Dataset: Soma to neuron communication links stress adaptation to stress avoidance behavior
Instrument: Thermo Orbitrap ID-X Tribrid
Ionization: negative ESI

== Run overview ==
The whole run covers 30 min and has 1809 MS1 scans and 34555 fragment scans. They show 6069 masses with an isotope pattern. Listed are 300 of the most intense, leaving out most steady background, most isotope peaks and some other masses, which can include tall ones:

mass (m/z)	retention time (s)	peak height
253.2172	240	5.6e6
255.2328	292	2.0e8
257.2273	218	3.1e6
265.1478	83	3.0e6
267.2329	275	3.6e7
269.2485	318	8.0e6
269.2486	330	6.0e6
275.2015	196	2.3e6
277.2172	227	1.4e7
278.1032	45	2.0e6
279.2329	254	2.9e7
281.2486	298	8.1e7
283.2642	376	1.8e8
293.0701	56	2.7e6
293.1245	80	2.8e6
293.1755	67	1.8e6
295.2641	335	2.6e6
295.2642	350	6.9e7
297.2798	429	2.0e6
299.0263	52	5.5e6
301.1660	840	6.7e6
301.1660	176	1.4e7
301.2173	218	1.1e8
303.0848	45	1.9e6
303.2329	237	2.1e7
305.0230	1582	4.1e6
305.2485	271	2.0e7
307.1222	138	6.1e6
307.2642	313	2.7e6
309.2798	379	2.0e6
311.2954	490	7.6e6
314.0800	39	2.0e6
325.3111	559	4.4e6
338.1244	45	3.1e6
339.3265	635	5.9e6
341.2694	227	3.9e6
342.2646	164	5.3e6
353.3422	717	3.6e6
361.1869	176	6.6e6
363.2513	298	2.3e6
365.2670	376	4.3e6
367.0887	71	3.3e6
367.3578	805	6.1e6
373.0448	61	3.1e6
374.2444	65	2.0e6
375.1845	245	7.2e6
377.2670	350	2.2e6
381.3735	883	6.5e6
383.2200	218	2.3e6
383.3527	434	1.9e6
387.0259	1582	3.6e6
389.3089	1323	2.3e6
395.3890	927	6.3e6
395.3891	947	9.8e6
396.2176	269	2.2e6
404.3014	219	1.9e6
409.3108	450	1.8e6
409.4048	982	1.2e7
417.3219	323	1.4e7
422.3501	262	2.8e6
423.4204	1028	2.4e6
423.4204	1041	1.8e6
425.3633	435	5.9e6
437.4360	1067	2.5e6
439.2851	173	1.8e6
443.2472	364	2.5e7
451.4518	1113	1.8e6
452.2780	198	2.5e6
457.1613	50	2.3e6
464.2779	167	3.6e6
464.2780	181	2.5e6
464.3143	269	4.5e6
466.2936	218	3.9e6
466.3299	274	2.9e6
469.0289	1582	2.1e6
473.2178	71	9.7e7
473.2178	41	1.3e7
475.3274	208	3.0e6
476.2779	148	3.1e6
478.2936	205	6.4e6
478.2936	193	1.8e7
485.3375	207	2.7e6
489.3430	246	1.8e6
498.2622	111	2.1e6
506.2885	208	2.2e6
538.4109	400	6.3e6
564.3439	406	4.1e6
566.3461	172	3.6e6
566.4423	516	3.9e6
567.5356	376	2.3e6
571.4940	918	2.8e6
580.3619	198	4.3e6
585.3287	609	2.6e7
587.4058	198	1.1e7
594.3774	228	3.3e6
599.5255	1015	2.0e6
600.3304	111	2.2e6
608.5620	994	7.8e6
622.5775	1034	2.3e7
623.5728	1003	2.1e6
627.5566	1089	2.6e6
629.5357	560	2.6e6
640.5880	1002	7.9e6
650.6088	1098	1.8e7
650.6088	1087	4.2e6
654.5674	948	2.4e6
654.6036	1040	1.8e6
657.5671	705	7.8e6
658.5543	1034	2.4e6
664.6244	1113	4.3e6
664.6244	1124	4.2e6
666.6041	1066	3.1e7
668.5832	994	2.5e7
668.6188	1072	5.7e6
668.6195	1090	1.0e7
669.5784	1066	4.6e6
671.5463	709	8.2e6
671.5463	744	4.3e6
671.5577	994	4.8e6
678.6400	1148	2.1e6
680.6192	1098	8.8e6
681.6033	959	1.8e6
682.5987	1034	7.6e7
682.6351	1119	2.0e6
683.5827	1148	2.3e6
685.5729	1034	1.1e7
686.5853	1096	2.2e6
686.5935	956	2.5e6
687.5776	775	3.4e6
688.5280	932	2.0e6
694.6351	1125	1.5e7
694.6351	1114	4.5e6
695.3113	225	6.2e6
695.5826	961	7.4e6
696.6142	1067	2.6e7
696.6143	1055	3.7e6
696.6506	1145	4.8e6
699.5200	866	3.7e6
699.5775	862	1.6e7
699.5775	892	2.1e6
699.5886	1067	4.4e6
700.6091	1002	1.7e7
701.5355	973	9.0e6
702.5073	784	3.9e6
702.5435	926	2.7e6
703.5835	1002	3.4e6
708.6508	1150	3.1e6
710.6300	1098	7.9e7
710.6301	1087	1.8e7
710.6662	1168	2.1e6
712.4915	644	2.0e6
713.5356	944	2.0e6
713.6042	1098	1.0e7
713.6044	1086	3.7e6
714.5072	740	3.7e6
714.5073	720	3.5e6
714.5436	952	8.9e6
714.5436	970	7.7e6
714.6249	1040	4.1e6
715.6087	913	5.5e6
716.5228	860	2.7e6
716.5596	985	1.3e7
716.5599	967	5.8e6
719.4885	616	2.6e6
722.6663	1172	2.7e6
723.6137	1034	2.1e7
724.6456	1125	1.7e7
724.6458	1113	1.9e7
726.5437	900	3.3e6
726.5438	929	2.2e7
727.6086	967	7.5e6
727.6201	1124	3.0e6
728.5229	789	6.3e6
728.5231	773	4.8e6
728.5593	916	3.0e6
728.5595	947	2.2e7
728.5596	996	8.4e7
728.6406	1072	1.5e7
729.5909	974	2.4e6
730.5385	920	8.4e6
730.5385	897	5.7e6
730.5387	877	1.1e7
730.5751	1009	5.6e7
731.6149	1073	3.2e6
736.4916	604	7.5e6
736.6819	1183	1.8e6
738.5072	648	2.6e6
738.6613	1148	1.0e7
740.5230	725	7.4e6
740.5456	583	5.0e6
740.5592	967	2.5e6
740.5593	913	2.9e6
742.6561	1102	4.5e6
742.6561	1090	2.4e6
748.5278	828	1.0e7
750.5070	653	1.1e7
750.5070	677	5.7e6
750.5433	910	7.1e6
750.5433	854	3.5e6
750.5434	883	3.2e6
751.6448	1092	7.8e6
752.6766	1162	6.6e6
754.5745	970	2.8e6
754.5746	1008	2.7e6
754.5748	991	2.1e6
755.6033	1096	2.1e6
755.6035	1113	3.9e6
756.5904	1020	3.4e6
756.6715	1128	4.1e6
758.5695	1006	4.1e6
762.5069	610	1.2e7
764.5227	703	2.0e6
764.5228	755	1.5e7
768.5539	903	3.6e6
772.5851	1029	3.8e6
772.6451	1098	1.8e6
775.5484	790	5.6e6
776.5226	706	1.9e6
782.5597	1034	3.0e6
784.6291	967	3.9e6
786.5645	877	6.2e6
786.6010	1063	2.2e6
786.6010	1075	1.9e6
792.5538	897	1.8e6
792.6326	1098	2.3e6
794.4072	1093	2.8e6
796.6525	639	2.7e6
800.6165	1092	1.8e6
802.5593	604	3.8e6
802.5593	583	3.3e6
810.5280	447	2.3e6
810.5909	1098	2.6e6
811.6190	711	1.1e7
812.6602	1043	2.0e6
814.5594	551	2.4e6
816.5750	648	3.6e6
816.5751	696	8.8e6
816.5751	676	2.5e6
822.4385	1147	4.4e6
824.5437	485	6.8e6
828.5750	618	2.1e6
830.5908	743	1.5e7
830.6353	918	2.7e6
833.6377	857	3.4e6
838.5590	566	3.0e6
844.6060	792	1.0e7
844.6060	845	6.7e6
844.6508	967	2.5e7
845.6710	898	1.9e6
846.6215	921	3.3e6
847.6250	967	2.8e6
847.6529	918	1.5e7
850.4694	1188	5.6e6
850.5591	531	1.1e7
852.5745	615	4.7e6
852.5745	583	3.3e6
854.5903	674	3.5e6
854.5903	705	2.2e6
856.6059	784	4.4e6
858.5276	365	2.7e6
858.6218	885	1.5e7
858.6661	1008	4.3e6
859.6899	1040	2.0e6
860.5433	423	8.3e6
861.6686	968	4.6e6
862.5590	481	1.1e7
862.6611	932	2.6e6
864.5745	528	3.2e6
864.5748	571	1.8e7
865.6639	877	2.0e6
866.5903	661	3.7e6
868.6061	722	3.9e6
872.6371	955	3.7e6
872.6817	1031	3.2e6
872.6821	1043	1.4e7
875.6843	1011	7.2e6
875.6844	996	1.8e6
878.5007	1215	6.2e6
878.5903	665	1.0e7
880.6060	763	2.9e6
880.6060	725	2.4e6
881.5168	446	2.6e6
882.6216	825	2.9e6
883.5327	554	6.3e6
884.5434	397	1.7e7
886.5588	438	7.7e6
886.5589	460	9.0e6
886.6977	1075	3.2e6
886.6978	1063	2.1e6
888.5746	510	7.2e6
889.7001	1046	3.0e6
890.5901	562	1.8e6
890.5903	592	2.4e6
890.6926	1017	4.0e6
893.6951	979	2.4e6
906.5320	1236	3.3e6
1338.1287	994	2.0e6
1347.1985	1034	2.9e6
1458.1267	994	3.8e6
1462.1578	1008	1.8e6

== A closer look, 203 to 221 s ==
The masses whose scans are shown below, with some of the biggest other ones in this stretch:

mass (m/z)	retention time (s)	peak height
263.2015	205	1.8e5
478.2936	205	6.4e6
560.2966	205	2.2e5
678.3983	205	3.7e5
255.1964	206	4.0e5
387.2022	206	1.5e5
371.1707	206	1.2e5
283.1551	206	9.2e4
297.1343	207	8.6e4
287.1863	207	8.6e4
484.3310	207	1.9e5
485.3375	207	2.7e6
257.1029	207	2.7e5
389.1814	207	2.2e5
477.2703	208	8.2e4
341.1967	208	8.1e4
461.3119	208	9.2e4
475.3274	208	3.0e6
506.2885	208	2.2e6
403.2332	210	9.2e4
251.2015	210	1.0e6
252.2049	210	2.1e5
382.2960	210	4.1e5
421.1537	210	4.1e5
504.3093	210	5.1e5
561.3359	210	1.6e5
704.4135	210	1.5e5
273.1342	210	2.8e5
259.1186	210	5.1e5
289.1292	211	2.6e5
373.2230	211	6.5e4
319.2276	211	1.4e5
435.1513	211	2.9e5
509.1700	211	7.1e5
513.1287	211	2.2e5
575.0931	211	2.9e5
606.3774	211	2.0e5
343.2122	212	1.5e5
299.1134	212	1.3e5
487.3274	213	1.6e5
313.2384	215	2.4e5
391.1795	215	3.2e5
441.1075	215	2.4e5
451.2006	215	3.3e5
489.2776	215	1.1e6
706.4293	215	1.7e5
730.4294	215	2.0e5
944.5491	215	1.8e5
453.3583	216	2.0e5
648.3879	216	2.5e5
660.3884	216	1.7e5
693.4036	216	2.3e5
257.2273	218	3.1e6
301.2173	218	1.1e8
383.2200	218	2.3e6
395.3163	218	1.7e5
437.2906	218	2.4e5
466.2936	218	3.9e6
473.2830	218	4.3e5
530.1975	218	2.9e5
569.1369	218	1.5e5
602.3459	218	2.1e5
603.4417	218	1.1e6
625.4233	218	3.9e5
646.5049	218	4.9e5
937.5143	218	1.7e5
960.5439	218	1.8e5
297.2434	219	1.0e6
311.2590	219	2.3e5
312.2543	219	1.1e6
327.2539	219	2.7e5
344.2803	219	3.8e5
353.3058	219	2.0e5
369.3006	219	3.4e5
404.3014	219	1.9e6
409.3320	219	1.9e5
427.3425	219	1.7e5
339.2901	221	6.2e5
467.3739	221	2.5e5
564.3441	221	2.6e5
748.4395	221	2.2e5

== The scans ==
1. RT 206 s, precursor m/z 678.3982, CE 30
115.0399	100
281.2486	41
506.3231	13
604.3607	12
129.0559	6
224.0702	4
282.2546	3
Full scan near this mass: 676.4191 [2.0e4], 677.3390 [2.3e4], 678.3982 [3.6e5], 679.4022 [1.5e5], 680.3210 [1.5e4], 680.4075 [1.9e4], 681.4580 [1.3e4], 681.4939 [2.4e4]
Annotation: Ion C33H61NO11P-, likely [M+CH3COO]- of C31H58NO9P; structure open. Estimated probability 0.71. Likely class: Glycerophospholipids.
Annotated peaks: 604.3607 = C30H55NO9P- (C3H6O2 lost); 281.2486 = C18H33O2-; 129.0559 = C6H9O3-; 115.0399 = C5H7O3-

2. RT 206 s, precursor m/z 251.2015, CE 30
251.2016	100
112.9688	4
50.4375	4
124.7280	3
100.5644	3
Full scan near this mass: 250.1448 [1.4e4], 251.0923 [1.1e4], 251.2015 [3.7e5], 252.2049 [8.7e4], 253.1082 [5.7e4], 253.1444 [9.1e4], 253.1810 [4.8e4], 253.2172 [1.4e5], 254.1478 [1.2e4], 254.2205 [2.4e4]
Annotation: Ion formula C16H27O2-; adduct and structure open. A better scan would help confirm this.

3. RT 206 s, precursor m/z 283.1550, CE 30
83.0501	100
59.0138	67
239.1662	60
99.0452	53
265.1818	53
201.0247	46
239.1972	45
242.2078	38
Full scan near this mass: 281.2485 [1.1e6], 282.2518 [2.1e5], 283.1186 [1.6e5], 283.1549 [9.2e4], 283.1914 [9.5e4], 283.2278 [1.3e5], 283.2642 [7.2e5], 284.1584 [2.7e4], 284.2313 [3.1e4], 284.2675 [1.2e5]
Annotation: Tentative composition C15H23O5-. Estimated probability 0.54. The spectrum may be mixed.
Annotated peaks: 239.1662 = C14H23O3- (CO2 lost); 99.0452 = C5H7O2- (C10H16O3 lost); 83.0501 = C5H7O-; 59.0138 = C2H3O2-

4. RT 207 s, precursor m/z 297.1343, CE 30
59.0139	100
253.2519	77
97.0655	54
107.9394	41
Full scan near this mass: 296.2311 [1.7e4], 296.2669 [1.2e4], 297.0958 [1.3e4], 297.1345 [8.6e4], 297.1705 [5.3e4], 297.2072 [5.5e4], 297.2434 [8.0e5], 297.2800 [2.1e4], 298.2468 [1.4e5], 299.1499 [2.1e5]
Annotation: Tentative composition C15H21O6-. Estimated probability 0.54. The spectrum may be mixed.
Annotated peaks: 97.0655 = C6H9O-; 59.0139 = C2H3O2-

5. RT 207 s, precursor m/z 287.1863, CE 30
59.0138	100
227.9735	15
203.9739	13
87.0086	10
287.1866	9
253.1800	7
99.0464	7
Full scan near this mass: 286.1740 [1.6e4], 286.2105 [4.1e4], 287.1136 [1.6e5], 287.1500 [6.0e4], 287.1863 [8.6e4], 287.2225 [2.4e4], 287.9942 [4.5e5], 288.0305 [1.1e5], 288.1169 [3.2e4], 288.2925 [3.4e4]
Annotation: Tentative composition C15H27O5-. A better scan would help confirm this. Estimated probability 0.79. The spectrum may be mixed.
Annotated peaks: 287.1866 = C15H27O5- (precursor); 87.0086 = C3H3O3-; 59.0138 = C2H3O2-

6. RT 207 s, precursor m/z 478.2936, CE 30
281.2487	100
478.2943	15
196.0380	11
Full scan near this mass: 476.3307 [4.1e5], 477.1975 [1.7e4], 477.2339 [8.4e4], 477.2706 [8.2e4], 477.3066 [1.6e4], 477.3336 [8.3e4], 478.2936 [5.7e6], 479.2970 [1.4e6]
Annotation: Lipid: LPE 18:1 (C23H46NO7P, [M-H]-).
Annotated peaks: 478.2943 = C23H45NO7P- (precursor); 281.2487 = C18H33O2- (C5H12NO5P lost); 196.0380 = C5H11NO5P-

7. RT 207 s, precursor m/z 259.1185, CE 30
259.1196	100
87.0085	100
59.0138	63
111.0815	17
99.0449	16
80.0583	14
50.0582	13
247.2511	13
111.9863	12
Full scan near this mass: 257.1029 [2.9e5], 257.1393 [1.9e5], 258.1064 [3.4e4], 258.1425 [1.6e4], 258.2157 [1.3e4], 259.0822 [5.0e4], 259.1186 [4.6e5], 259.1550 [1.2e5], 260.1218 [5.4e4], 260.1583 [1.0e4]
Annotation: Ion formula C12H19O6-; adduct and structure open. Estimated probability 0.99.
Annotated peaks: 259.1196 = C12H19O6- (precursor); 111.0815 = C7H11O- (C5H8O5 lost); 99.0449 = C5H7O2- (C7H12O4 lost); 87.0085 = C3H3O3- (C9H16O3 lost); 59.0138 = C2H3O2-

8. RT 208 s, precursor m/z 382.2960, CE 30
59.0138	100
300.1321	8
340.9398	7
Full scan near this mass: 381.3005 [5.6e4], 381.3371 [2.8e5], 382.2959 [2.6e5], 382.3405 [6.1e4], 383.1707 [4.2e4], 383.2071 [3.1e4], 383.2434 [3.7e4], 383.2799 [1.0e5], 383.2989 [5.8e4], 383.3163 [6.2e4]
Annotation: Ion formula C22H40NO4-; adduct and structure open. Estimated probability 0.98.
Annotated peaks: 59.0138 = C2H3O2-

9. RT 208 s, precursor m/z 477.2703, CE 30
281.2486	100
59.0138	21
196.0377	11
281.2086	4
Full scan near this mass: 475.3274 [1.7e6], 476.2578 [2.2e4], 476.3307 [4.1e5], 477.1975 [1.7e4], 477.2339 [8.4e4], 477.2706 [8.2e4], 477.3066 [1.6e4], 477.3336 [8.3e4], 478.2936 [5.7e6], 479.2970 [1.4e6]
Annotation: Tentative composition C23H41O10-. This ion alone may not settle the call. Estimated probability 0.70. The spectrum may be mixed.
Annotated peaks: 281.2486 = C18H33O2- (C5H8O8 lost); 196.0377 = C9H8O5-•; 59.0138 = C2H3O2-

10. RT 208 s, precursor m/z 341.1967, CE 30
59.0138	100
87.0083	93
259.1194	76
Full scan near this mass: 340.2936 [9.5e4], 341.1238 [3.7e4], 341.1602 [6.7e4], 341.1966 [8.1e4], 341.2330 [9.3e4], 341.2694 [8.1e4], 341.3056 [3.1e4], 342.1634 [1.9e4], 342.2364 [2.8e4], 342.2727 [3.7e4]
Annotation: Tentative composition C18H29O6-. Estimated probability 0.57. The spectrum may be mixed.
Annotated peaks: 259.1194 = C12H19O6- (C6H10 lost); 87.0083 = C3H3O3-; 59.0138 = C2H3O2-

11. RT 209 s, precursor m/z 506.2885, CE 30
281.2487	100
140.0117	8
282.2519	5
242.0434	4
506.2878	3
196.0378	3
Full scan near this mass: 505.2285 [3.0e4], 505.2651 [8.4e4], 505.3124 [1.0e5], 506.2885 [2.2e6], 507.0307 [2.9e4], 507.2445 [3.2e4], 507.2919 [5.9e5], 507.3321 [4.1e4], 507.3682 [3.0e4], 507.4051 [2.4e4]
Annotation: Ion C24H45NO8P-, likely [M-H]- of C24H46NO8P; structure open. Estimated probability 0.99. Likely class: Glycerophospholipids.
Annotated peaks: 506.2878 = C24H45NO8P- (precursor); 281.2487 = C18H33O2-; 242.0434 = C6H13NO7P-; 140.0117 = C2H7NO4P-
Ranked candidates for C24H46NO8P [M-H]-: 15% CCCCCCCCC=CCCCCCCCC(=O)OCC(COP(=O)(O)OCCN)OC=O (in silico); 8% CCCCCCCCC=CCCCCCCCC(=O)OC(COC=O)COP(=O)(O)OCCN (in silico); 77% something else

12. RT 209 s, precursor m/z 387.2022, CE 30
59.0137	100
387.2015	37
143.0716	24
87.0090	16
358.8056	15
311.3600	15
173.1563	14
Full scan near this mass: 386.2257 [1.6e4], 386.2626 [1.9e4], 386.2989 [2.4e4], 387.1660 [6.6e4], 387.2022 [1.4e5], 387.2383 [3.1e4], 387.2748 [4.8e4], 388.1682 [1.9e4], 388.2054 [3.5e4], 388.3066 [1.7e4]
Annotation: Ion formula C19H31O8-; adduct and structure open. Estimated probability 0.99.
Annotated peaks: 387.2015 = C19H31O8- (precursor); 143.0716 = C7H11O3-; 87.0090 = C3H3O3-; 59.0137 = C2H3O2-

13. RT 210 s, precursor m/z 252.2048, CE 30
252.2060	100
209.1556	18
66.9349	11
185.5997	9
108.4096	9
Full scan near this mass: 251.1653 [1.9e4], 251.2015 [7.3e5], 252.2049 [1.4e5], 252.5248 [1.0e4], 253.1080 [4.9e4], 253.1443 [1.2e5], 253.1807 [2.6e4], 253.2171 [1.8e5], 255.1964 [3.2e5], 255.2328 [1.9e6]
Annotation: Tentative composition C16H27O2-. The selected precursor is its M+1 isotope peak.

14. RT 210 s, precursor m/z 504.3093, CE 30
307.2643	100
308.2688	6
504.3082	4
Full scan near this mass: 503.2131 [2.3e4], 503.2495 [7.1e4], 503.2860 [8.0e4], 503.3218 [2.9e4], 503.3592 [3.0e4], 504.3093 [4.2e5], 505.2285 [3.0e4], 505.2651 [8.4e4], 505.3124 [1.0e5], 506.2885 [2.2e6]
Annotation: Level 3: LPE 20:2 | C25H48NO7P | [M-H]-.
Annotated peaks: 504.3082 = C25H47NO7P- (precursor); 307.2643 = C20H35O2- (C5H12NO5P lost)

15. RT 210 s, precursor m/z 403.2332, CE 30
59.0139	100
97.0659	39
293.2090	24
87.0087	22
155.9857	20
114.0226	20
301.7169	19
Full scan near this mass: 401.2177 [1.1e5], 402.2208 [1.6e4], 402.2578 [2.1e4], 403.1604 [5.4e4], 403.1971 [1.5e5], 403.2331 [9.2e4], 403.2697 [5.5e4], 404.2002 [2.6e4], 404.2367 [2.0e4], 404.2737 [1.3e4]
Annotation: Ion formula C20H35O8-; adduct and structure open. Estimated probability 0.97.
Annotated peaks: 97.0659 = C6H9O-; 87.0087 = C3H3O3-; 59.0139 = C2H3O2-

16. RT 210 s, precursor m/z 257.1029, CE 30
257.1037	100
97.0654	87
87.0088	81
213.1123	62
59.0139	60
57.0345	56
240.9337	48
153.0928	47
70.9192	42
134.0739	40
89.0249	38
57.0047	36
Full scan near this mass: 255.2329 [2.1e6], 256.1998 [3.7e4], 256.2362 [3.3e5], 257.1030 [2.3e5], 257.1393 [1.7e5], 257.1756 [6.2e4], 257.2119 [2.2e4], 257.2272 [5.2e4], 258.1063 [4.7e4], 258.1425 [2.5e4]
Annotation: Ion formula C12H17O6-; adduct and structure open. Estimated probability 0.99.
Annotated peaks: 257.1037 = C12H17O6- (precursor); 213.1123 = C11H17O4- (CO2 lost); 153.0928 = C9H13O2- (C3H4O4 lost); 134.0739 = C9H10O-•; 97.0654 = C6H9O- (C6H8O5 lost); 89.0249 = C3H5O3- (C9H12O3 lost); 87.0088 = C3H3O3- (C9H14O3 lost); 59.0139 = C2H3O2- (C10H14O4 lost); 57.0345 = C3H5O-

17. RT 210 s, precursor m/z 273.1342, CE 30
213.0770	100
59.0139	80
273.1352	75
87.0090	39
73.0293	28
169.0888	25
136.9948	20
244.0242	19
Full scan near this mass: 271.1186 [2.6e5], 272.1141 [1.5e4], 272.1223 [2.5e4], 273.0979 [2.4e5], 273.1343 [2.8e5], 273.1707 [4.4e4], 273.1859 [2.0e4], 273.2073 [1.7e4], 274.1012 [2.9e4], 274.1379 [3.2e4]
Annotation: Ion formula C13H21O6-; adduct and structure open. Estimated probability 1.00.
Annotated peaks: 273.1352 = C13H21O6- (precursor); 213.0770 = C10H13O5- (C3H8O lost); 87.0090 = C3H3O3- (C10H18O3 lost); 73.0293 = C3H5O2-; 59.0139 = C2H3O2-

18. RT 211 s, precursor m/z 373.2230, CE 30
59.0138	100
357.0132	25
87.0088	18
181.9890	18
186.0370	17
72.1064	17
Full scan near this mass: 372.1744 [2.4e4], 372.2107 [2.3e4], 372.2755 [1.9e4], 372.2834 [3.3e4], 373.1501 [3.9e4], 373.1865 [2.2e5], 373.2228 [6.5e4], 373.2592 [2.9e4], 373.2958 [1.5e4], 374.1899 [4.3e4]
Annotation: Tentative composition C19H33O7-. A better scan would help confirm this. Estimated probability 0.77. The spectrum may be mixed.
Annotated peaks: 87.0088 = C3H3O3-; 59.0138 = C2H3O2-

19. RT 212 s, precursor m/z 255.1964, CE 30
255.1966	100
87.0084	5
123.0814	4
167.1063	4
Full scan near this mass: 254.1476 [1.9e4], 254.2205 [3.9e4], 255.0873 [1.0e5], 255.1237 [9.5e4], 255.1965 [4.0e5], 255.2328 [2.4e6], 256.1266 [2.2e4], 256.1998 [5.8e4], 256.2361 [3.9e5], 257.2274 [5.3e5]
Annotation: Ion formula C15H27O3-; adduct and structure open. Estimated probability 0.96.
Annotated peaks: 255.1966 = C15H27O3- (precursor); 123.0814 = C8H11O- (C7H16O2 lost); 87.0084 = C3H3O3- (C12H24 lost)

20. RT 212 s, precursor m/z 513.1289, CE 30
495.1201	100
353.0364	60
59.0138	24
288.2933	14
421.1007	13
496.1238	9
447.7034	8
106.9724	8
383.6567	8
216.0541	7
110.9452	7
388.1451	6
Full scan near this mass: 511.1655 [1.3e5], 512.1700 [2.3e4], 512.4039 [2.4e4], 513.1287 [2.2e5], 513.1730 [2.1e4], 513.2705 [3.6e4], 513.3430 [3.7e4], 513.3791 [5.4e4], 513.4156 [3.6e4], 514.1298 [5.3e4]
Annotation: Formula only (level 4): C22H23FN8O2S2, [M-H]-.
Annotated peaks: 495.1201 = C22H20FN8OS2- (H2O lost); 421.1007 = C19H14FN8OS- (C3H8OS lost); 59.0138 = C2H3O2-

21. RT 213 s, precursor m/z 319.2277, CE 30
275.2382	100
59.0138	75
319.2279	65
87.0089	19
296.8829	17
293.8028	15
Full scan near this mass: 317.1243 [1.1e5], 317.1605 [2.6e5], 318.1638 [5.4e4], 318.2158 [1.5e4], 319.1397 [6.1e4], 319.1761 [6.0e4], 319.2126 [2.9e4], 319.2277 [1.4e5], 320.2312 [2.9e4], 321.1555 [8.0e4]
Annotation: Ion C20H31O3-, likely [M-H]- of C20H32O3; structure open. Estimated probability 0.94.
Annotated peaks: 319.2279 = C20H31O3- (precursor); 275.2382 = C19H31O- (CO2 lost); 87.0089 = C3H3O3-; 59.0138 = C2H3O2-

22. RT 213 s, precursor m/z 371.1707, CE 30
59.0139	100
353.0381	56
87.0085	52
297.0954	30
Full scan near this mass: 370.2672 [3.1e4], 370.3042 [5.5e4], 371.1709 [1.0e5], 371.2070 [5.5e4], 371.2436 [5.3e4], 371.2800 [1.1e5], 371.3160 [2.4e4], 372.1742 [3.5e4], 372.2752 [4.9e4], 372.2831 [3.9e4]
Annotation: Ion formula C18H27O8-; adduct and structure open. Estimated probability 0.90.
Annotated peaks: 87.0085 = C3H3O3-; 59.0139 = C2H3O2-

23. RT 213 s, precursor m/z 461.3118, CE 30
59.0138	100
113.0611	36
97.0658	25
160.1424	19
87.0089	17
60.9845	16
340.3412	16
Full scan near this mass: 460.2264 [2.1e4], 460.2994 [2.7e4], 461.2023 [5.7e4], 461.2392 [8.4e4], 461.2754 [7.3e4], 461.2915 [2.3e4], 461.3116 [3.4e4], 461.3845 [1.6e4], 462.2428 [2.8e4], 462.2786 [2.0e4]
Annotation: Tentative composition C24H45O8-. A better scan would help confirm this. Estimated probability 0.85. The spectrum may be mixed.
Annotated peaks: 113.0611 = C6H9O2-; 97.0658 = C6H9O-; 87.0089 = C3H3O3-; 59.0138 = C2H3O2-

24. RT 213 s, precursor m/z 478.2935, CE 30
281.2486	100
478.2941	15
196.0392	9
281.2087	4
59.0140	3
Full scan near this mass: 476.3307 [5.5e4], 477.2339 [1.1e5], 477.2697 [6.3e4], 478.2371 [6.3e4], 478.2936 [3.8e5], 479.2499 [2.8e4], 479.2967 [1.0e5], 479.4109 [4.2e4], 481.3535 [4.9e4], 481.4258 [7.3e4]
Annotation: Level 3: LPE 18:1 | C23H46NO7P | [M-H]-. The chain is known only by its carbons and double bonds.
Annotated peaks: 478.2941 = C23H45NO7P- (precursor); 281.2486 = C18H33O2- (C5H12NO5P lost)

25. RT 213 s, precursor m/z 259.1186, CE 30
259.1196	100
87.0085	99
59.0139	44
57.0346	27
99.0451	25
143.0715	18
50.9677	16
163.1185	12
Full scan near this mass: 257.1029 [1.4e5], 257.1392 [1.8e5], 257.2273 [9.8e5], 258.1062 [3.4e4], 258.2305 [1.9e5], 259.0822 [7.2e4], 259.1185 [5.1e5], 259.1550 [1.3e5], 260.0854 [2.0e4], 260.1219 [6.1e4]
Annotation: Ion formula C12H19O6-; adduct and structure open. Estimated probability 1.00.
Annotated peaks: 259.1196 = C12H19O6- (precursor); 143.0715 = C7H11O3- (C5H8O3 lost); 99.0451 = C5H7O2- (C7H12O4 lost); 87.0085 = C3H3O3- (C9H16O3 lost); 59.0139 = C2H3O2-; 57.0346 = C3H5O-

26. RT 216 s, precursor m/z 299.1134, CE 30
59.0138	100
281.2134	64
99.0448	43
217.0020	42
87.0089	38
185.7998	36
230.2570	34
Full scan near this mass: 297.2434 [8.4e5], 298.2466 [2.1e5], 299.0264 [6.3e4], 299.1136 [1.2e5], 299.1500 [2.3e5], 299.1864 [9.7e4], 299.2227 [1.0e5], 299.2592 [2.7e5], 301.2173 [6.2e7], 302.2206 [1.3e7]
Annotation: Tentative composition C14H19O7-. Estimated probability 0.65. The spectrum may be mixed.
Annotated peaks: 99.0448 = C5H7O2-; 87.0089 = C3H3O3-; 59.0138 = C2H3O2-

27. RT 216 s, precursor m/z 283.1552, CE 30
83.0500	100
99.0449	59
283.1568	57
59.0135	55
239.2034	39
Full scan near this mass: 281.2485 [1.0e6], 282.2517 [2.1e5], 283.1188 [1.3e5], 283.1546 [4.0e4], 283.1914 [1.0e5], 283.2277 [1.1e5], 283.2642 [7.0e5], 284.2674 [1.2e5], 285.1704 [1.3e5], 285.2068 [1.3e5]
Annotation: Tentative composition C15H23O5-. Estimated probability 0.77. The spectrum may be mixed.
Annotated peaks: 283.1568 = C15H23O5- (precursor); 99.0449 = C5H7O2- (C10H16O3 lost); 83.0500 = C5H7O-; 59.0135 = C2H3O2-

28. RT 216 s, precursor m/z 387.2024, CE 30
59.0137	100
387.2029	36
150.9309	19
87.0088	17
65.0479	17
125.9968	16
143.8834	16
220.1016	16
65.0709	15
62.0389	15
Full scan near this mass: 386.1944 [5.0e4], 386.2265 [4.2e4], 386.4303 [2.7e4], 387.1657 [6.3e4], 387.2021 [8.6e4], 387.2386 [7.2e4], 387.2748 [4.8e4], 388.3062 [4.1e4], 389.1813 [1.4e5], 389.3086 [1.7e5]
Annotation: Ion formula C19H31O8-; adduct and structure open. A better scan would help confirm this. Estimated probability 0.98. The spectrum may be mixed.
Annotated peaks: 387.2029 = C19H31O8- (precursor); 87.0088 = C3H3O3-; 59.0137 = C2H3O2-

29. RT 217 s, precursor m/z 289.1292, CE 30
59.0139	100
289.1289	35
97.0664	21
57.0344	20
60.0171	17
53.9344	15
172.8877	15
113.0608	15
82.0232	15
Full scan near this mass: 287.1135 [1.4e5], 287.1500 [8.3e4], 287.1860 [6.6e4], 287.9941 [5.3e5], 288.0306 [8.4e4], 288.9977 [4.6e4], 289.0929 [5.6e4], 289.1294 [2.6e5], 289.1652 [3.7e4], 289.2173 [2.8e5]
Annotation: Tentative composition C13H21O7-. Estimated probability 0.82. The spectrum may be mixed.
Annotated peaks: 289.1289 = C13H21O7- (precursor); 113.0608 = C6H9O2- (C7H12O5 lost); 97.0664 = C6H9O- (C7H12O6 lost); 59.0139 = C2H3O2-; 57.0344 = C3H5O-

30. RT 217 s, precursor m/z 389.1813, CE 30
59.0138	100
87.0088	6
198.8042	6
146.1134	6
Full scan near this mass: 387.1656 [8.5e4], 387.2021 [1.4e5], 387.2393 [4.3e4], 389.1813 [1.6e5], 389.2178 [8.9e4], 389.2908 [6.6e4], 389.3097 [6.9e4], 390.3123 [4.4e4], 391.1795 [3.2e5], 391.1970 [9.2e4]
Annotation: Ion formula C18H29O9-; adduct and structure open. Estimated probability 0.95.
Annotated peaks: 87.0088 = C3H3O3-; 59.0138 = C2H3O2-

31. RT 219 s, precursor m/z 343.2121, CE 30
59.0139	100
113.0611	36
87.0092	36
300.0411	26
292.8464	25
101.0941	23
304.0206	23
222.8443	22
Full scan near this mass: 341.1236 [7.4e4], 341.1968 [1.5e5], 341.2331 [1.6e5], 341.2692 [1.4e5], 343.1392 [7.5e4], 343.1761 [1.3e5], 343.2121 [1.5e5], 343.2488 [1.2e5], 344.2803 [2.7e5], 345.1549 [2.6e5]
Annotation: Ion formula C18H31O6-; adduct and structure open. Estimated probability 0.95.
Annotated peaks: 113.0611 = C6H9O2-; 87.0092 = C3H3O3-; 59.0139 = C2H3O2-

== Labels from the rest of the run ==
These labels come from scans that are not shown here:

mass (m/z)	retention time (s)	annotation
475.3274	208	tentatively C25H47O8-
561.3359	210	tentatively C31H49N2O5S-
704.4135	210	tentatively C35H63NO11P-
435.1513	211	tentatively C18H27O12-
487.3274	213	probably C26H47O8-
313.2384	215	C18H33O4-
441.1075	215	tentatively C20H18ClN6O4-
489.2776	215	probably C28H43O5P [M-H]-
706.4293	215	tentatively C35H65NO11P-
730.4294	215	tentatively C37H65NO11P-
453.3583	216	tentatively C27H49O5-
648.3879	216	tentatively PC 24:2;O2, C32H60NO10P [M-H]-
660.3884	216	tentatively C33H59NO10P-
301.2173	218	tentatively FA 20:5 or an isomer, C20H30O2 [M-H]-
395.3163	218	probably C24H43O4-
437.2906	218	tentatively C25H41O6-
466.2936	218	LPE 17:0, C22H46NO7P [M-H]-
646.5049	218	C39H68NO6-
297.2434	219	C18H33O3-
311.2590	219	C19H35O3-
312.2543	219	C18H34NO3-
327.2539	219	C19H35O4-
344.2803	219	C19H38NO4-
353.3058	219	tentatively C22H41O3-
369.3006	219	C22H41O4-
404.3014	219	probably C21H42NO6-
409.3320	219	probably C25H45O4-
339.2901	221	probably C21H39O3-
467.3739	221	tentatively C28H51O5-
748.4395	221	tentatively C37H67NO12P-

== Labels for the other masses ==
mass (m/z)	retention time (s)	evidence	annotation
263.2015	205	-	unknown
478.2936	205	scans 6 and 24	LPE 18:1, C23H46NO7P [M-H]-
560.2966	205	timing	probably [M-H+CH3COONa]- of the molecule that gives 478.2936 (LPE 18:1)
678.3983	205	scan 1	probably C31H58NO9P [M+CH3COO]-
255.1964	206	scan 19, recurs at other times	C15H27O3- (perhaps background, or a peak's tail)
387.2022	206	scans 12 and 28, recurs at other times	C19H31O8- (perhaps background, or a peak's tail)
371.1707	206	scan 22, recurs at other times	C18H27O8- (perhaps background, or a peak's tail)
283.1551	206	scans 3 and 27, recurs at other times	tentatively C15H23O5- (the spectrum may be mixed) (perhaps background, or a peak's tail)
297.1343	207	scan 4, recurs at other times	tentatively C15H21O6- (the spectrum may be mixed) (perhaps background, or a peak's tail)
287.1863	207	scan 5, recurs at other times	tentatively C15H27O5- (the spectrum may be mixed) (perhaps background, or a peak's tail)
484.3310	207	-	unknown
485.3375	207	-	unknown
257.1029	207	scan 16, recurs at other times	C12H17O6- (perhaps background, or a peak's tail)
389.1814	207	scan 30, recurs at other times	C18H29O9- (perhaps background, or a peak's tail)
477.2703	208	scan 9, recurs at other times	tentatively C23H41O10- (the spectrum may be mixed) (perhaps background, or a peak's tail)
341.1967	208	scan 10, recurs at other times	tentatively C18H29O6- (the spectrum may be mixed) (perhaps background, or a peak's tail)
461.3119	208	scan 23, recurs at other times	tentatively C24H45O8- (the spectrum may be mixed) (perhaps background, or a peak's tail)
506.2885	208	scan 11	probably C24H46NO8P [M-H]-
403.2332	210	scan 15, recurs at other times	C20H35O8- (perhaps background, or a peak's tail)
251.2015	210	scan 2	probably C16H27O2-
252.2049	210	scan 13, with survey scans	probably an isotope peak of 251.2015
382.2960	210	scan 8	C22H40NO4-
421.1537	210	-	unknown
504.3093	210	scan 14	LPE 20:2, C25H48NO7P [M-H]-
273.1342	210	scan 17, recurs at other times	C13H21O6- (perhaps background, or a peak's tail)
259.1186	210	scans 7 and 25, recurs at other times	C12H19O6- (perhaps background, or a peak's tail)
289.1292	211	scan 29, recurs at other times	tentatively C13H21O7- (the spectrum may be mixed) (perhaps background, or a peak's tail)
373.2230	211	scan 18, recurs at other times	tentatively C19H33O7- (the spectrum may be mixed) (perhaps background, or a peak's tail)
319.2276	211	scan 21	probably C20H32O3 [M-H]-
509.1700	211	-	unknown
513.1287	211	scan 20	probably C22H23FN8O2S2 [M-H]-
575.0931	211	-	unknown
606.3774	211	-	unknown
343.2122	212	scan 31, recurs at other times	C18H31O6- (perhaps background, or a peak's tail)
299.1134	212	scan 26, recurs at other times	tentatively C14H19O7- (the spectrum may be mixed) (perhaps background, or a peak's tail)
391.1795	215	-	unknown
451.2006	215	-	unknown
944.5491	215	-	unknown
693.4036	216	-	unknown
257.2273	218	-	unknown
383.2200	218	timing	probably [M-H+CH3COONa]- of the molecule that gives 301.2173 (tentatively FA 20:5 or an isomer)
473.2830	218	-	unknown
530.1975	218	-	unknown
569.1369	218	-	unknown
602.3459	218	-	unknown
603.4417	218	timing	probably [2M-H]- of the molecule that gives 301.2173 (tentatively FA 20:5 or an isomer)
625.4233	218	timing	probably [2M+Na-2H]- of the molecule that gives 301.2173 (tentatively FA 20:5 or an isomer)
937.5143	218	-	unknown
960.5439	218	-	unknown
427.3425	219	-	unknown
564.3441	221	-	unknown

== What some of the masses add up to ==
- At 205 s, 2 masses probably come from one molecule, LPE 18:1 (C23H46NO7P): 478.2936 [M-H]- and 560.2966 [M-H+CH3COONa]-.
- At 218 s, 4 masses probably come from one molecule, tentatively FA 20:5 or an isomer (C20H30O2): 301.2173 [M-H]-, 383.2200 [M-H+CH3COONa]-, 603.4417 [2M-H]- and 625.4233 [2M+Na-2H]-.